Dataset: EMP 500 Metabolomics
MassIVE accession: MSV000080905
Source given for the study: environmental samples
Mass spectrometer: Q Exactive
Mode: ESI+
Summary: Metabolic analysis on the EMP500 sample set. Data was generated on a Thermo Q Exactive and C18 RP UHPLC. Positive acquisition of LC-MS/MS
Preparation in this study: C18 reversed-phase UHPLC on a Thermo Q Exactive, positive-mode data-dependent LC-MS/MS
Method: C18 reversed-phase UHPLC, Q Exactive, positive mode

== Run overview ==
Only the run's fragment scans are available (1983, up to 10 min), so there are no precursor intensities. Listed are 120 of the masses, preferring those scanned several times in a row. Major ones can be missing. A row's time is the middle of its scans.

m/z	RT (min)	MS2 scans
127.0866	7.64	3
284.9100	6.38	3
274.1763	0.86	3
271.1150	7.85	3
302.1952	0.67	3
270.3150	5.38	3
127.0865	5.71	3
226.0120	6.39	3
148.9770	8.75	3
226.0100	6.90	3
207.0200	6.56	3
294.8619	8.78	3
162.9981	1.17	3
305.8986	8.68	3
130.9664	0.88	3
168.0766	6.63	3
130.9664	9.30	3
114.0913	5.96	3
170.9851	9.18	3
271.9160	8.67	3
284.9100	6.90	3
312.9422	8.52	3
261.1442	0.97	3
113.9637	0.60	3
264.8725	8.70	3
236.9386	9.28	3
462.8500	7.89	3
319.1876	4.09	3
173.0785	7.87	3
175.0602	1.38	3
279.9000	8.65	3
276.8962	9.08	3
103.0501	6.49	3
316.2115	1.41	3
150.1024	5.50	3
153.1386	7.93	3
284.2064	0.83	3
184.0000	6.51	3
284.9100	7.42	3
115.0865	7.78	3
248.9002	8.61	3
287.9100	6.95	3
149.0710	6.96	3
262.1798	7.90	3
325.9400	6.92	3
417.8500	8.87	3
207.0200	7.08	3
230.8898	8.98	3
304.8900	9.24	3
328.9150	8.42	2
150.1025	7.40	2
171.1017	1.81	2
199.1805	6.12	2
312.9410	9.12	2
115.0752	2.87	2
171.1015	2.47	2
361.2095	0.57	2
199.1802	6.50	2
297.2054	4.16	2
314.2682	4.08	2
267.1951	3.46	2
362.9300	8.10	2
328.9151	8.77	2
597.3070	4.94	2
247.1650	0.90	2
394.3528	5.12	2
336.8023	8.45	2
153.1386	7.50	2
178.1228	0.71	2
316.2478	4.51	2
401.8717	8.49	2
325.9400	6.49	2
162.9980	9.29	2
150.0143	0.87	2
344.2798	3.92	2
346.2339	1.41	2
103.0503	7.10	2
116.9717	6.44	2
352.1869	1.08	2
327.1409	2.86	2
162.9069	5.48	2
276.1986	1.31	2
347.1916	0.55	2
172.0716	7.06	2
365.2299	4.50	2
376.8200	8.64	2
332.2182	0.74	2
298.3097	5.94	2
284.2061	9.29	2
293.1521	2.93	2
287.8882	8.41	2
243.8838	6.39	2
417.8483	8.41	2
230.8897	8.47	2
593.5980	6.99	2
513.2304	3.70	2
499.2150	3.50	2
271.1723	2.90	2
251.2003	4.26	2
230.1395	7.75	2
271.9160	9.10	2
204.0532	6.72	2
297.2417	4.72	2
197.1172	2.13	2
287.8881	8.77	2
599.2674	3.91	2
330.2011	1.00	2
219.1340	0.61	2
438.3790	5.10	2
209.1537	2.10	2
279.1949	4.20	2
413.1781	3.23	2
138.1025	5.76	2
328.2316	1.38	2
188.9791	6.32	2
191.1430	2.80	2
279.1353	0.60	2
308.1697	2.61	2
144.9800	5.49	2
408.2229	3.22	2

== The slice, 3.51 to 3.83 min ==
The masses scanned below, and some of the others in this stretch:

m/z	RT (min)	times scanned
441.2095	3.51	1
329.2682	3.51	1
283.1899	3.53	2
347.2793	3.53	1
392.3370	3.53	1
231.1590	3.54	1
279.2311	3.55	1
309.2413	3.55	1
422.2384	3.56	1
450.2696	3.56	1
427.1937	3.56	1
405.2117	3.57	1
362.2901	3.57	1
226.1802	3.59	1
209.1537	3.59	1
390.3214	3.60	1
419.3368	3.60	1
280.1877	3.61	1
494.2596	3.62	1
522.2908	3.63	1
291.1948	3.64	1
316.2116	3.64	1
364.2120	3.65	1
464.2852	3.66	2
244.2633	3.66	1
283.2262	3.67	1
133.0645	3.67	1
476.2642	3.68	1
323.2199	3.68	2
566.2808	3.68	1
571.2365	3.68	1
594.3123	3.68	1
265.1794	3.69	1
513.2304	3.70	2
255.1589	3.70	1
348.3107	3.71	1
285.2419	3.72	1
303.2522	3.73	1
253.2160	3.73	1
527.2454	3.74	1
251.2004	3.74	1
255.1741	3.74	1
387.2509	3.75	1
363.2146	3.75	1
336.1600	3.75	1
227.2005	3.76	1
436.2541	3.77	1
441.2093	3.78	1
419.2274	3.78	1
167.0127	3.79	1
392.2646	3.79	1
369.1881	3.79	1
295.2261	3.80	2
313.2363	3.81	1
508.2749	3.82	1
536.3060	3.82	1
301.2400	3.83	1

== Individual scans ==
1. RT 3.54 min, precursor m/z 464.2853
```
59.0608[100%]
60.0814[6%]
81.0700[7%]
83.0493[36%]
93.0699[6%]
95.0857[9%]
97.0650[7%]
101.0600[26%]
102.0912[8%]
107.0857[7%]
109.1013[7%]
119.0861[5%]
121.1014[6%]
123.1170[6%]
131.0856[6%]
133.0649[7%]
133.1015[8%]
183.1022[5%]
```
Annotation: The ion is C22H42NO9+. This scan alone may not settle the call. Some main peaks are unassigned, so the spectrum may be mixed.

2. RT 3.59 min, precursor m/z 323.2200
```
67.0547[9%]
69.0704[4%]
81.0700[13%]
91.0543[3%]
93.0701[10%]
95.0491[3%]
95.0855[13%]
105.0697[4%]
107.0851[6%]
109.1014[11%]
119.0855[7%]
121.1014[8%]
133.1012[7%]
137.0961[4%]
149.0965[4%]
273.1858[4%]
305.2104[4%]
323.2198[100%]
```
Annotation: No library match. Formula candidates: C19H31O4+ 0.84. Top candidate: [M+H]+ of C19H30O4. Assuming C19H31O4+: fragments: 305.2104 C19H29O3+, 273.1858 C18H25O2+, 149.0965 C10H13O+, 137.0961 C9H13O+, 133.1012 C10H13+, 121.1014 C9H13+, 119.0855 C9H11+, 109.1014 C8H13+, 107.0851 C8H11+, 105.0697 C8H9+, 95.0855 C7H11+, 95.0491 C6H7O+, 93.0701 C7H9+, 91.0543 C7H7+, 81.0700 C6H9+, 69.0704 C5H9+, 67.0547 C5H7+. Precursor loses H2O to 305.2104.

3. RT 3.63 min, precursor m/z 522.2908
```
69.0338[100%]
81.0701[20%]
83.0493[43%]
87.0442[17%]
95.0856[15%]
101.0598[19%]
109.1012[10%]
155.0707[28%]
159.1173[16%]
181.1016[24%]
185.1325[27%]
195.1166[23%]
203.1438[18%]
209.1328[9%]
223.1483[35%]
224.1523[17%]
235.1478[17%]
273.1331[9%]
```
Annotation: Ion C24H44NO11+, likely [M+NH4]+ of C24H40O11; structure open. Confidence 0.92. Likely class: Carboxylic acids and derivatives. This scan alone may not settle the call.
Fragment ions:
- 69.0338 C4H5O+
- 81.0701 C6H9+
- 83.0493 C5H7O+
- 87.0442 C4H7O2+
- 95.0856 C7H11+
- 101.0598 C5H9O2+
- 109.1012 C8H13+
- 155.0707 C8H11O3+
- 159.1173 C12H15+
- 181.1016 C14H13+
- 185.1325 C14H17+
- 195.1166 C15H15+
- 203.1438 C14H19O+
- 209.1328 C16H17+
- 223.1483 C17H19+
- 235.1478 C18H19+
- 273.1331 C13H21O6+

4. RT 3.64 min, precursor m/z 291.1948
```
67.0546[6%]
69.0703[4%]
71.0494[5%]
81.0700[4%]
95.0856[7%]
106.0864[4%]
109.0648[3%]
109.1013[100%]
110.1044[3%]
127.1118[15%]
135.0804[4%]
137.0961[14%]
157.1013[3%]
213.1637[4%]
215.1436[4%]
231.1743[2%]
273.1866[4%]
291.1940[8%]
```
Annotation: The ion is C18H27O3+. Confidence 1.00.
Fragment ions:
- 67.0546 C5H7+
- 71.0494 C4H7O+
- 95.0856 C7H11+
- 109.1013 C8H13+
- 127.1118 C8H15O+
- 137.0961 C9H13O+
- 213.1637 C16H21+ loss of C2H6O3
- 291.1940 C18H27O3+ (precursor)

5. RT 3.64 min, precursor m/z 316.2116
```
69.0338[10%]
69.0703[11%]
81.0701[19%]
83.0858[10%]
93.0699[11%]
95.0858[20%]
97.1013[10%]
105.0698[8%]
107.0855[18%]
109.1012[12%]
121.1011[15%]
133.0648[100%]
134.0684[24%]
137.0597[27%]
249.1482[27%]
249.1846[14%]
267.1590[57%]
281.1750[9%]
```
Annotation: Tentative composition C16H30NO5+. Confidence 0.83.
Fragment ions:
- 69.0338 C4H5O+
- 69.0703 C5H9+
- 81.0701 C6H9+
- 83.0858 C6H11+
- 93.0699 C7H9+
- 95.0858 C7H11+
- 97.1013 C7H13+
- 105.0698 C8H9+
- 107.0855 C8H11+
- 109.1012 C8H13+
- 121.1011 C9H13+
- 133.0648 C9H9O+
- 137.0597 C8H9O2+
- 249.1482 C15H21O3+
- 267.1590 C15H23O4+
- 281.1750 C16H25O4+ loss of H2O + NH3

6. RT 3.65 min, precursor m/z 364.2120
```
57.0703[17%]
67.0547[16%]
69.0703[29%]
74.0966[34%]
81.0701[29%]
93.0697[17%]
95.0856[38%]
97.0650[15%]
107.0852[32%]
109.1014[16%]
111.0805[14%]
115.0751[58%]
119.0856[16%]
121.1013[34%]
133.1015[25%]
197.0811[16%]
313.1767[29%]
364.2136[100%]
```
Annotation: Tentative composition C20H30NO5+. Confidence 0.83.
Fragment ions:
- 57.0703 C4H9+
- 67.0547 C5H7+
- 69.0703 C5H9+
- 74.0966 C4H12N+
- 81.0701 C6H9+
- 93.0697 C7H9+
- 95.0856 C7H11+
- 97.0650 C6H9O+
- 107.0852 C8H11+
- 109.1014 C8H13+
- 111.0805 C7H11O+
- 115.0751 C6H11O2+
- 119.0856 C9H11+
- 121.1013 C9H13+
- 133.1015 C10H13+
- 197.0811 C10H13O4+
- 364.2136 C20H30NO5+ (precursor)

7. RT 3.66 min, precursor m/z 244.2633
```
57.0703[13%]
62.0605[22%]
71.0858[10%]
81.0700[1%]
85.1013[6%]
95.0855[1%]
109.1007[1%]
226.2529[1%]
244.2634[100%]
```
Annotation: Ion C15H34NO+, likely [M+H]+ of C15H33NO; structure open. Confidence 0.99.
Possible structures for C15H33NO [M+H]+ (probability):
- 2-(tridecan-2-ylamino)ethanol, CCCCCCCCCCCC(C)NCCO (0.16)
- not listed (0.84)
Fragment ions:
- 57.0703 C4H9+
- 62.0605 C2H8NO+
- 71.0858 C5H11+
- 85.1013 C6H13+
- 244.2634 C15H34NO+ (precursor)

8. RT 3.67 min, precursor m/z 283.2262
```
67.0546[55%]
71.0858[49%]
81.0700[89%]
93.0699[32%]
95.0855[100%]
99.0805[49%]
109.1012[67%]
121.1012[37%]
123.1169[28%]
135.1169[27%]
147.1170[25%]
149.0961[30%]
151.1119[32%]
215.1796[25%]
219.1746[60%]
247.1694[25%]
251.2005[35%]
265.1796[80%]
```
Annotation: The ion is C17H31O3+. Confidence 0.99.
Fragment ions:
- 67.0546 C5H7+
- 71.0858 C5H11+
- 81.0700 C6H9+
- 93.0699 C7H9+
- 95.0855 C7H11+
- 99.0805 C6H11O+
- 109.1012 C8H13+
- 121.1012 C9H13+
- 123.1169 C9H15+
- 135.1169 C10H15+
- 147.1170 C11H15+
- 149.0961 C10H13O+
- 151.1119 C10H15O+
- 215.1796 C16H23+
- 219.1746 C15H23O+
- 251.2005 C16H27O2+ loss of CH4O

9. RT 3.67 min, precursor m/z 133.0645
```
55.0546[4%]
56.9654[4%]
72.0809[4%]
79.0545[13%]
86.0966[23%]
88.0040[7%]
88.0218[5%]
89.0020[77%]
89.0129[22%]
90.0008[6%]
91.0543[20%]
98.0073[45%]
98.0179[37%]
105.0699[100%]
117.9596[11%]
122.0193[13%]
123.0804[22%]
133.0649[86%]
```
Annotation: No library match. Formula: undetermined. Precursor loses CO to 105.0699, C2H2O to 91.0543. Small ions: 105.0699 C8H9+, 91.0543 C7H7+, 86.0966 C5H12N+, 79.0545 C6H7+. Commonly read as 91.0543 (benzyl or tropylium), 86.0966 (leucine or isoleucine immonium), though other structures fit.

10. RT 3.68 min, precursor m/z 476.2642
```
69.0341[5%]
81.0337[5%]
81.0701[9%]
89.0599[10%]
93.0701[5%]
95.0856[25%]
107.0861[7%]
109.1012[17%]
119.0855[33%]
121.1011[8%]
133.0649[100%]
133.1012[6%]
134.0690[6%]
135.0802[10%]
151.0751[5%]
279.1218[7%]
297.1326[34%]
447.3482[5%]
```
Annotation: The ion is C26H38NO7+. This scan alone may not settle the call. Confidence 0.94.
Fragment ions:
- 69.0341 C4H5O+
- 81.0337 C5H5O+
- 81.0701 C6H9+
- 93.0701 C7H9+
- 95.0856 C7H11+
- 107.0861 C8H11+
- 109.1012 C8H13+
- 119.0855 C9H11+
- 121.1011 C9H13+
- 133.0649 C9H9O+
- 133.1012 C10H13+
- 135.0802 C9H11O+
- 151.0751 C9H11O2+
- 279.1218 C15H19O5+
- 297.1326 C15H21O6+

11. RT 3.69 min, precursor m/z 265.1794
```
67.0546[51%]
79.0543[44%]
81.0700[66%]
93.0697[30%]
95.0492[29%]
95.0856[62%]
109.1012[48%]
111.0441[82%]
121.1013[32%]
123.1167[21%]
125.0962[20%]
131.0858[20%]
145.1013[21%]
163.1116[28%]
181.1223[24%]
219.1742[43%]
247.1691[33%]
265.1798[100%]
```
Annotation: The ion is C16H25O3+. Confidence 0.99.
Fragment ions:
- 67.0546 C5H7+
- 79.0543 C6H7+
- 81.0700 C6H9+
- 93.0697 C7H9+
- 95.0492 C6H7O+
- 95.0856 C7H11+
- 109.1012 C8H13+
- 111.0441 C6H7O2+
- 121.1013 C9H13+
- 123.1167 C9H15+
- 125.0962 C8H13O+
- 131.0858 C10H11+
- 145.1013 C11H13+
- 163.1116 C11H15O+
- 181.1223 C11H17O2+ loss of C5H8O
- 219.1742 C15H23O+ loss of CH2O2
- 247.1691 C16H23O2+ loss of H2O
- 265.1798 C16H25O3+ (precursor)

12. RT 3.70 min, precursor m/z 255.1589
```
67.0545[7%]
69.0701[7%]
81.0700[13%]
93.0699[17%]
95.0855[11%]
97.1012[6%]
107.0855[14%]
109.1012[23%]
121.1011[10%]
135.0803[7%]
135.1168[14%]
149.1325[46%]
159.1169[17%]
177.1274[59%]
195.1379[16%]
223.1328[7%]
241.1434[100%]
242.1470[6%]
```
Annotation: Ion C14H23O4+, likely [M+H]+ of C14H22O4; structure open. Confidence 0.95.
Fragment ions:
- 67.0545 C5H7+
- 69.0701 C5H9+
- 81.0700 C6H9+
- 93.0699 C7H9+
- 95.0855 C7H11+
- 97.1012 C7H13+
- 107.0855 C8H11+
- 109.1012 C8H13+
- 121.1011 C9H13+
- 135.0803 C9H11O+
- 135.1168 C10H15+
- 149.1325 C11H17+
- 159.1169 C12H15+
- 177.1274 C12H17O+ loss of C2H6O3
- 195.1379 C12H19O2+ loss of C2H4O2
- 223.1328 C13H19O3+ loss of CH4O
- 241.1434 C13H21O4+ loss of CH2

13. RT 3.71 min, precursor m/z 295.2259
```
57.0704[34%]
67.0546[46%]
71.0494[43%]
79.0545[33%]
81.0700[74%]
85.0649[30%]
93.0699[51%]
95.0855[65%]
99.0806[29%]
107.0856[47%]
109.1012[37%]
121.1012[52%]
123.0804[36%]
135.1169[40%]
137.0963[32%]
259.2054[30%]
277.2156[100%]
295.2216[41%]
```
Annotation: The ion is C18H31O3+. Confidence 1.00.
Fragment ions:
- 57.0704 C4H9+
- 67.0546 C5H7+
- 71.0494 C4H7O+
- 79.0545 C6H7+
- 81.0700 C6H9+
- 85.0649 C5H9O+
- 93.0699 C7H9+
- 95.0855 C7H11+
- 99.0806 C6H11O+
- 107.0856 C8H11+
- 109.1012 C8H13+
- 121.1012 C9H13+
- 123.0804 C8H11O+
- 135.1169 C10H15+
- 137.0963 C9H13O+
- 259.2054 C18H27O+ loss of 2 H2O
- 277.2156 C18H29O2+ loss of H2O

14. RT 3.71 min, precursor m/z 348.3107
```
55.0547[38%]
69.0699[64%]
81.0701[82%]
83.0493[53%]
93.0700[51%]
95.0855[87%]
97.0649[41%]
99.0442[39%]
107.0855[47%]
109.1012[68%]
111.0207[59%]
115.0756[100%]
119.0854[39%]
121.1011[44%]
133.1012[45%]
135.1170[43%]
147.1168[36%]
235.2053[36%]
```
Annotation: The ion is C19H42NO4+. This scan alone may not settle the call. Confidence 0.96.
Fragment ions:
- 55.0547 C4H7+
- 69.0699 C5H9+
- 81.0701 C6H9+
- 83.0493 C5H7O+
- 93.0700 C7H9+
- 95.0855 C7H11+
- 97.0649 C6H9O+
- 99.0442 C5H7O2+
- 107.0855 C8H11+
- 109.1012 C8H13+
- 115.0756 C6H11O2+
- 119.0854 C9H11+
- 121.1011 C9H13+
- 133.1012 C10H13+
- 135.1170 C10H15+
- 147.1168 C11H15+
- 235.2053 C16H27O+

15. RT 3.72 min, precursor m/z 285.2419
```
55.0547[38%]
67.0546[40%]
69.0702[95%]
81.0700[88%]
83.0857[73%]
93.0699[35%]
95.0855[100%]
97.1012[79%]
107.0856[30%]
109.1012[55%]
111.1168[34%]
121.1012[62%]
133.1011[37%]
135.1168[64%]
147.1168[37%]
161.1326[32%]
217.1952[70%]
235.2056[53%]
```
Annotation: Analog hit: Methyl 12-hydroxyoctadecanoate | CCCCCCC(O)CCCCCCCCCCC(=O)OC | [M+H]+ | delta -30.0470 | -C2H6. 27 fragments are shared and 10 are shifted. Ion C17H33O3+, neutral C17H32O3. Treat the relationship as a lead only.
Fragment ions:
- 55.0547 C4H7+
- 67.0546 C5H7+
- 69.0702 C5H9+
- 81.0700 C6H9+
- 83.0857 C6H11+
- 93.0699 C7H9+
- 95.0855 C7H11+
- 97.1012 C7H13+
- 107.0856 C8H11+
- 109.1012 C8H13+
- 111.1168 C8H15+
- 121.1012 C9H13+
- 133.1011 C10H13+
- 135.1168 C10H15+
- 147.1168 C11H15+
- 217.1952 C16H25+
- 235.2056 C16H27O+

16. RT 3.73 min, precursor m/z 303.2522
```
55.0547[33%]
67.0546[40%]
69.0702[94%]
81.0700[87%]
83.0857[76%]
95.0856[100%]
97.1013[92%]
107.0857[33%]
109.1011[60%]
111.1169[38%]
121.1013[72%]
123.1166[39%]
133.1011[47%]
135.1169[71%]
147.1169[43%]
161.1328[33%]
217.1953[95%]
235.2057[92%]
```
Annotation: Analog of Nephrosteranic acid (CCCCCCCCCCCC1OC(=O)C(C)C1C(=O)O); mass difference +4.0313, +H4. 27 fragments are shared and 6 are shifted. Ion C17H35O4+, neutral C17H34O4. The scaffold is a hypothesis.
Fragment ions:
- 55.0547 C4H7+
- 67.0546 C5H7+
- 69.0702 C5H9+
- 81.0700 C6H9+
- 83.0857 C6H11+
- 95.0856 C7H11+
- 97.1013 C7H13+
- 107.0857 C8H11+
- 109.1011 C8H13+
- 111.1169 C8H15+
- 121.1013 C9H13+
- 123.1166 C9H15+
- 133.1011 C10H13+
- 135.1169 C10H15+
- 147.1169 C11H15+
- 161.1328 C12H17+
- 217.1953 C16H25+
- 235.2057 C16H27O+

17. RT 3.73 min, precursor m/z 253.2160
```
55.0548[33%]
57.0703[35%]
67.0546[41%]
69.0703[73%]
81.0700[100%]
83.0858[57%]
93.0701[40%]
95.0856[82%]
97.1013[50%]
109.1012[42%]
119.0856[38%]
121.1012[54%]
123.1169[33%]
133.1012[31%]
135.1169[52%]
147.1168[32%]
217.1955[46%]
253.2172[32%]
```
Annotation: The ion is C16H29O2+. Confidence 1.00. Likely class: Fatty Acyls.
Fragment ions:
- 55.0548 C4H7+
- 57.0703 C4H9+
- 67.0546 C5H7+
- 69.0703 C5H9+
- 81.0700 C6H9+
- 83.0858 C6H11+
- 93.0701 C7H9+
- 95.0856 C7H11+
- 97.1013 C7H13+
- 109.1012 C8H13+
- 119.0856 C9H11+
- 121.1012 C9H13+
- 123.1169 C9H15+
- 133.1012 C10H13+
- 135.1169 C10H15+
- 217.1955 C16H25+ loss of 2 H2O
- 253.2172 C16H29O2+ (precursor)

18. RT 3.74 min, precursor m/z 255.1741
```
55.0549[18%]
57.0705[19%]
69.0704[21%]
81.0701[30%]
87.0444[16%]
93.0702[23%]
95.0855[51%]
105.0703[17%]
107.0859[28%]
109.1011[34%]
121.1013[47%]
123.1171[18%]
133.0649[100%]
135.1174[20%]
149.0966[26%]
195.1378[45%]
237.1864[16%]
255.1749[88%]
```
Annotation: The ion is C18H23O+. This scan alone may not settle the call. Confidence 0.97.
Fragment ions:
- 55.0549 C4H7+
- 57.0705 C4H9+
- 69.0704 C5H9+
- 81.0701 C6H9+
- 93.0702 C7H9+
- 95.0855 C7H11+
- 105.0703 C8H9+
- 107.0859 C8H11+
- 109.1011 C8H13+
- 121.1013 C9H13+
- 123.1171 C9H15+
- 133.0649 C9H9O+
- 135.1174 C10H15+
- 149.0966 C10H13O+
- 255.1749 C18H23O+ (precursor)

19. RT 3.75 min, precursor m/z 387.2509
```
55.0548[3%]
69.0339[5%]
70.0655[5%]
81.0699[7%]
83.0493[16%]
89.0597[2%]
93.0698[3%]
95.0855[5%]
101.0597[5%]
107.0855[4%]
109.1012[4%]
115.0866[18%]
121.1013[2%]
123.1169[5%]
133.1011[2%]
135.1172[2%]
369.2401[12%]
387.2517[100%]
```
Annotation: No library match. Formula candidates: C20H31N6O2+ 0.56. Top candidate: [M+H]+ of C20H30N6O2. Assuming C20H31N6O2+: assigned product ions: 369.2401 C20H29N6O+, 135.1172 C10H15+, 133.1011 C10H13+, 123.1169 C9H15+, 121.1013 C9H13+, 115.0866 C5H11N2O+, 109.1012 C8H13+, 107.0855 C8H11+, 101.0597 C5H9O2+, 95.0855 C7H11+, 93.0698 C7H9+, 83.0493 C5H7O+, 81.0699 C6H9+, 70.0655 C4H8N+, 69.0339 C4H5O+, 55.0548 C4H7+. Precursor loses H2O to 369.2401.

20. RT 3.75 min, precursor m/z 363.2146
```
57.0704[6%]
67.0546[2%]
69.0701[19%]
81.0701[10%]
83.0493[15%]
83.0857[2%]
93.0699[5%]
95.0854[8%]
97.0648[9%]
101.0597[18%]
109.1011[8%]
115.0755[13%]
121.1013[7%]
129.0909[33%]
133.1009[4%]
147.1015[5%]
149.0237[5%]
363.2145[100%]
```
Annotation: Tentative composition C21H31O5+. This scan alone may not settle the call. Confidence 0.61.
Fragment ions:
- 57.0704 C4H9+
- 67.0546 C5H7+
- 69.0701 C5H9+
- 81.0701 C6H9+
- 83.0493 C5H7O+
- 83.0857 C6H11+
- 93.0699 C7H9+
- 95.0854 C7H11+
- 97.0648 C6H9O+
- 101.0597 C5H9O2+
- 109.1011 C8H13+
- 115.0755 C6H11O2+
- 121.1013 C9H13+
- 129.0909 C7H13O2+
- 133.1009 C10H13+
- 147.1015 C7H15O3+
- 149.0237 C8H5O3+
- 363.2145 C21H31O5+ (precursor)

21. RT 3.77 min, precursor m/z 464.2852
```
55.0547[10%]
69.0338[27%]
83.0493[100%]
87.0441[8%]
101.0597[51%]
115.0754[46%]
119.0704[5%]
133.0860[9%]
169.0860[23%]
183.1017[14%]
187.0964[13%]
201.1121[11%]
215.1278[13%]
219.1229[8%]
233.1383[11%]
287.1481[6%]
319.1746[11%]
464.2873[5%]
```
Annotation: Tentatively CCCCC(O)CC(=O)OC(CCC)CC(=O)OC(CC)CC(=O)OC(C)CC(=O)O or a related isomer (C22H38O9, [M+NH4]+). Confidence 0.50.
Fragment ions:
- 55.0547 C4H7+
- 69.0338 C4H5O+
- 83.0493 C5H7O+
- 87.0441 C4H7O2+
- 101.0597 C5H9O2+
- 115.0754 C6H11O2+
- 119.0704 C5H11O3+
- 133.0860 C6H13O3+
- 169.0860 C9H13O3+
- 183.1017 C10H15O3+
- 187.0964 C9H15O4+
- 201.1121 C10H17O4+
- 215.1278 C11H19O4+
- 219.1229 C10H19O5+
- 233.1383 C11H21O5+
- 287.1481 C14H23O6+
- 319.1746 C15H27O7+
- 464.2873 C22H42NO9+ (precursor)

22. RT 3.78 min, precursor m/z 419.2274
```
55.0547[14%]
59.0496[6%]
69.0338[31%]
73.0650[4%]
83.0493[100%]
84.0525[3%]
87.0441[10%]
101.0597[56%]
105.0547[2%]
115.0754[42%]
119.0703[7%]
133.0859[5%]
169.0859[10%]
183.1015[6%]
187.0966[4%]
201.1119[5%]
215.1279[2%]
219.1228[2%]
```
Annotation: Ion C20H35O9+, likely [M+H]+ of C20H34O9; structure open. Confidence 0.82.
Fragment ions:
- 55.0547 C4H7+
- 59.0496 C3H7O+
- 69.0338 C4H5O+
- 73.0650 C4H9O+
- 83.0493 C5H7O+
- 87.0441 C4H7O2+
- 101.0597 C5H9O2+
- 115.0754 C6H11O2+
- 119.0703 C5H11O3+
- 133.0859 C6H13O3+
- 169.0859 C9H13O3+
- 183.1015 C10H15O3+
- 187.0966 C9H15O4+
- 201.1119 C10H17O4+

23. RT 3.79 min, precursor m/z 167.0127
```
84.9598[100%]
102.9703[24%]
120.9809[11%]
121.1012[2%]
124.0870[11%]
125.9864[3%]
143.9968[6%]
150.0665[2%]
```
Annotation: Likely calcium adduct ion: CaC5H7N2O2+. Confidence 0.89.

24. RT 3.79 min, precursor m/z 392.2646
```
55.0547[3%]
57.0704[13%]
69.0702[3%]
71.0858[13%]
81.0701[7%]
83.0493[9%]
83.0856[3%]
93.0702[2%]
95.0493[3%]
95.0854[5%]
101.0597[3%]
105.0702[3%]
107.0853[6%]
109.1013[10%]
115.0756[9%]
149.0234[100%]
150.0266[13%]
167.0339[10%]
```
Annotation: Tentative composition C19H38NO7+. Confidence 0.51.
Fragment ions:
- 57.0704 C4H9+
- 71.0858 C5H11+
- 81.0701 C6H9+
- 83.0493 C5H7O+
- 95.0854 C7H11+
- 107.0853 C8H11+
- 109.1013 C8H13+
- 115.0756 C6H11O2+
- 149.0234 C8H5O3+
- 167.0339 C8H7O4+

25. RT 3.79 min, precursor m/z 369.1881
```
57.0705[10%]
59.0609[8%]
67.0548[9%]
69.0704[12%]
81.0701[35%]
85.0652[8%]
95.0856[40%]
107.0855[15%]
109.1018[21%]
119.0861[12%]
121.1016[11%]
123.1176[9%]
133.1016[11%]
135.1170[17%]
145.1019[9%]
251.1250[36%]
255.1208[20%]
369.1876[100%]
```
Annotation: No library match. Formula candidates: C15H25N6O5+ 0.14. Small ions: 145.1019 C11H13+, 135.1170 C10H15+, 133.1016 C10H13+, 123.1176 C9H15+, 121.1016 C9H13+, 119.0861 C9H11+, 109.1018 C8H13+, 107.0855 C8H11+, 95.0856 C7H11+, 85.0652 C5H9O+, 81.0701 C6H9+, 69.0704 C5H9+, 67.0548 C5H7+, 59.0609 C2H7N2+, 57.0705 C4H9+.

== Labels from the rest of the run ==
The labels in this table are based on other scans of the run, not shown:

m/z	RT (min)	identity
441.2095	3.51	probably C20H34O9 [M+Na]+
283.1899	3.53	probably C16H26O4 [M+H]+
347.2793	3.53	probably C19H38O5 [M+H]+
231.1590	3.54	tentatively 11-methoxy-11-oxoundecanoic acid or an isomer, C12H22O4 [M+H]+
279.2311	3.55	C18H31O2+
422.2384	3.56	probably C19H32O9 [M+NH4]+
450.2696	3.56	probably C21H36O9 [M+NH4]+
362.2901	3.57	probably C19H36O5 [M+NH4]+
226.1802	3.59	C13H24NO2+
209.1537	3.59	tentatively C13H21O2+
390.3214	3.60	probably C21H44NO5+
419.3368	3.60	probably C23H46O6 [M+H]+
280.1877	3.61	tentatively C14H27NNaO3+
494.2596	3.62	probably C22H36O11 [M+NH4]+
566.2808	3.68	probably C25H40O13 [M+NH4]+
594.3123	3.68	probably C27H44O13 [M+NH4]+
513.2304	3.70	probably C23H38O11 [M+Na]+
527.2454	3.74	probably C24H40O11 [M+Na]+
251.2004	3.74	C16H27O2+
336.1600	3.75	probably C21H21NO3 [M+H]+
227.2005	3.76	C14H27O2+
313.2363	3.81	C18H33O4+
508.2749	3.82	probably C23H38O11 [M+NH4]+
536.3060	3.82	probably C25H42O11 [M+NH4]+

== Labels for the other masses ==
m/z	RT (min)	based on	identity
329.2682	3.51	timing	probably [M+H-H2O]+ of the molecule that gives 347.2793 (C19H38O5)
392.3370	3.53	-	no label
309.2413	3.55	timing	probably [M+H-2H2O]+ of the molecule that gives 362.2901 (C19H36O5)
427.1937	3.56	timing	probably [M+Na]+ of the molecule that gives 422.2384 (C19H32O9)
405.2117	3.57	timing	probably [M+H]+ of the molecule that gives 422.2384 (C19H32O9)
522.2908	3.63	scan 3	probably C24H40O11 [M+NH4]+
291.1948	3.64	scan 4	C18H27O3+
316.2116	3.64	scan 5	tentatively C16H30NO5+
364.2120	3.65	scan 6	tentatively C20H30NO5+
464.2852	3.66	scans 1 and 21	tentatively CCCCC(O)CC(=O)OC(CCC)CC(=O)OC(CC)CC(=O)OC(C)CC(=O)O or an isomer, C22H38O9 [M+NH4]+
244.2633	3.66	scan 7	probably C15H33NO [M+H]+
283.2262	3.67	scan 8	C17H31O3+
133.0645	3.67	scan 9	no label
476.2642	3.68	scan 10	probably C26H38NO7+
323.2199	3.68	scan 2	no label
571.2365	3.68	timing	probably [M+Na]+ of the molecule that gives 566.2808 (C25H40O13)
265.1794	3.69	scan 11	C16H25O3+
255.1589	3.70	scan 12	probably C14H22O4 [M+H]+
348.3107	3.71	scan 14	probably C19H42NO4+
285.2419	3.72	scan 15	probably C17H32O3 [M+H]+
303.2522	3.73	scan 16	C17H35O4+
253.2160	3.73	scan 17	C16H29O2+
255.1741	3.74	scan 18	probably C18H23O+
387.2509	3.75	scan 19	no label
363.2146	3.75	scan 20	tentatively C21H31O5+
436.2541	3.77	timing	probably [M+NH4]+ of the molecule that gives 419.2274 (C20H34O9)
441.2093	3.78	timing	probably [M+Na]+ of the molecule that gives 419.2274 (C20H34O9)
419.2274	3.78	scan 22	probably C20H34O9 [M+H]+
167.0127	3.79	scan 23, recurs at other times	probably a calcium adduct ion (perhaps background, or a peak's tail)
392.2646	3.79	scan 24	tentatively C19H38NO7+
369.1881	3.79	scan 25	no label
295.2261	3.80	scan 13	C18H31O3+
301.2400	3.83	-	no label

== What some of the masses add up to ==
- At 3.53 min, 2 masses probably come from one molecule, C19H38O5: 347.2793 [M+H]+ and 329.2682 [M+H-H2O]+.
- At 3.56 min, 3 masses probably come from one molecule, C19H32O9: 422.2384 [M+NH4]+, 405.2117 [M+H]+ and 427.1937 [M+Na]+.
- At 3.57 min, 2 masses probably come from one molecule, C19H36O5: 362.2901 [M+NH4]+ and 309.2413 [M+H-2H2O]+.
- At 3.68 min, 2 masses probably come from one molecule, C25H40O13: 566.2808 [M+NH4]+ and 571.2365 [M+Na]+.
- At 3.78 min, 3 masses probably come from one molecule, C20H34O9: 419.2274 [M+H]+, 441.2093 [M+Na]+ and 436.2541 [M+NH4]+.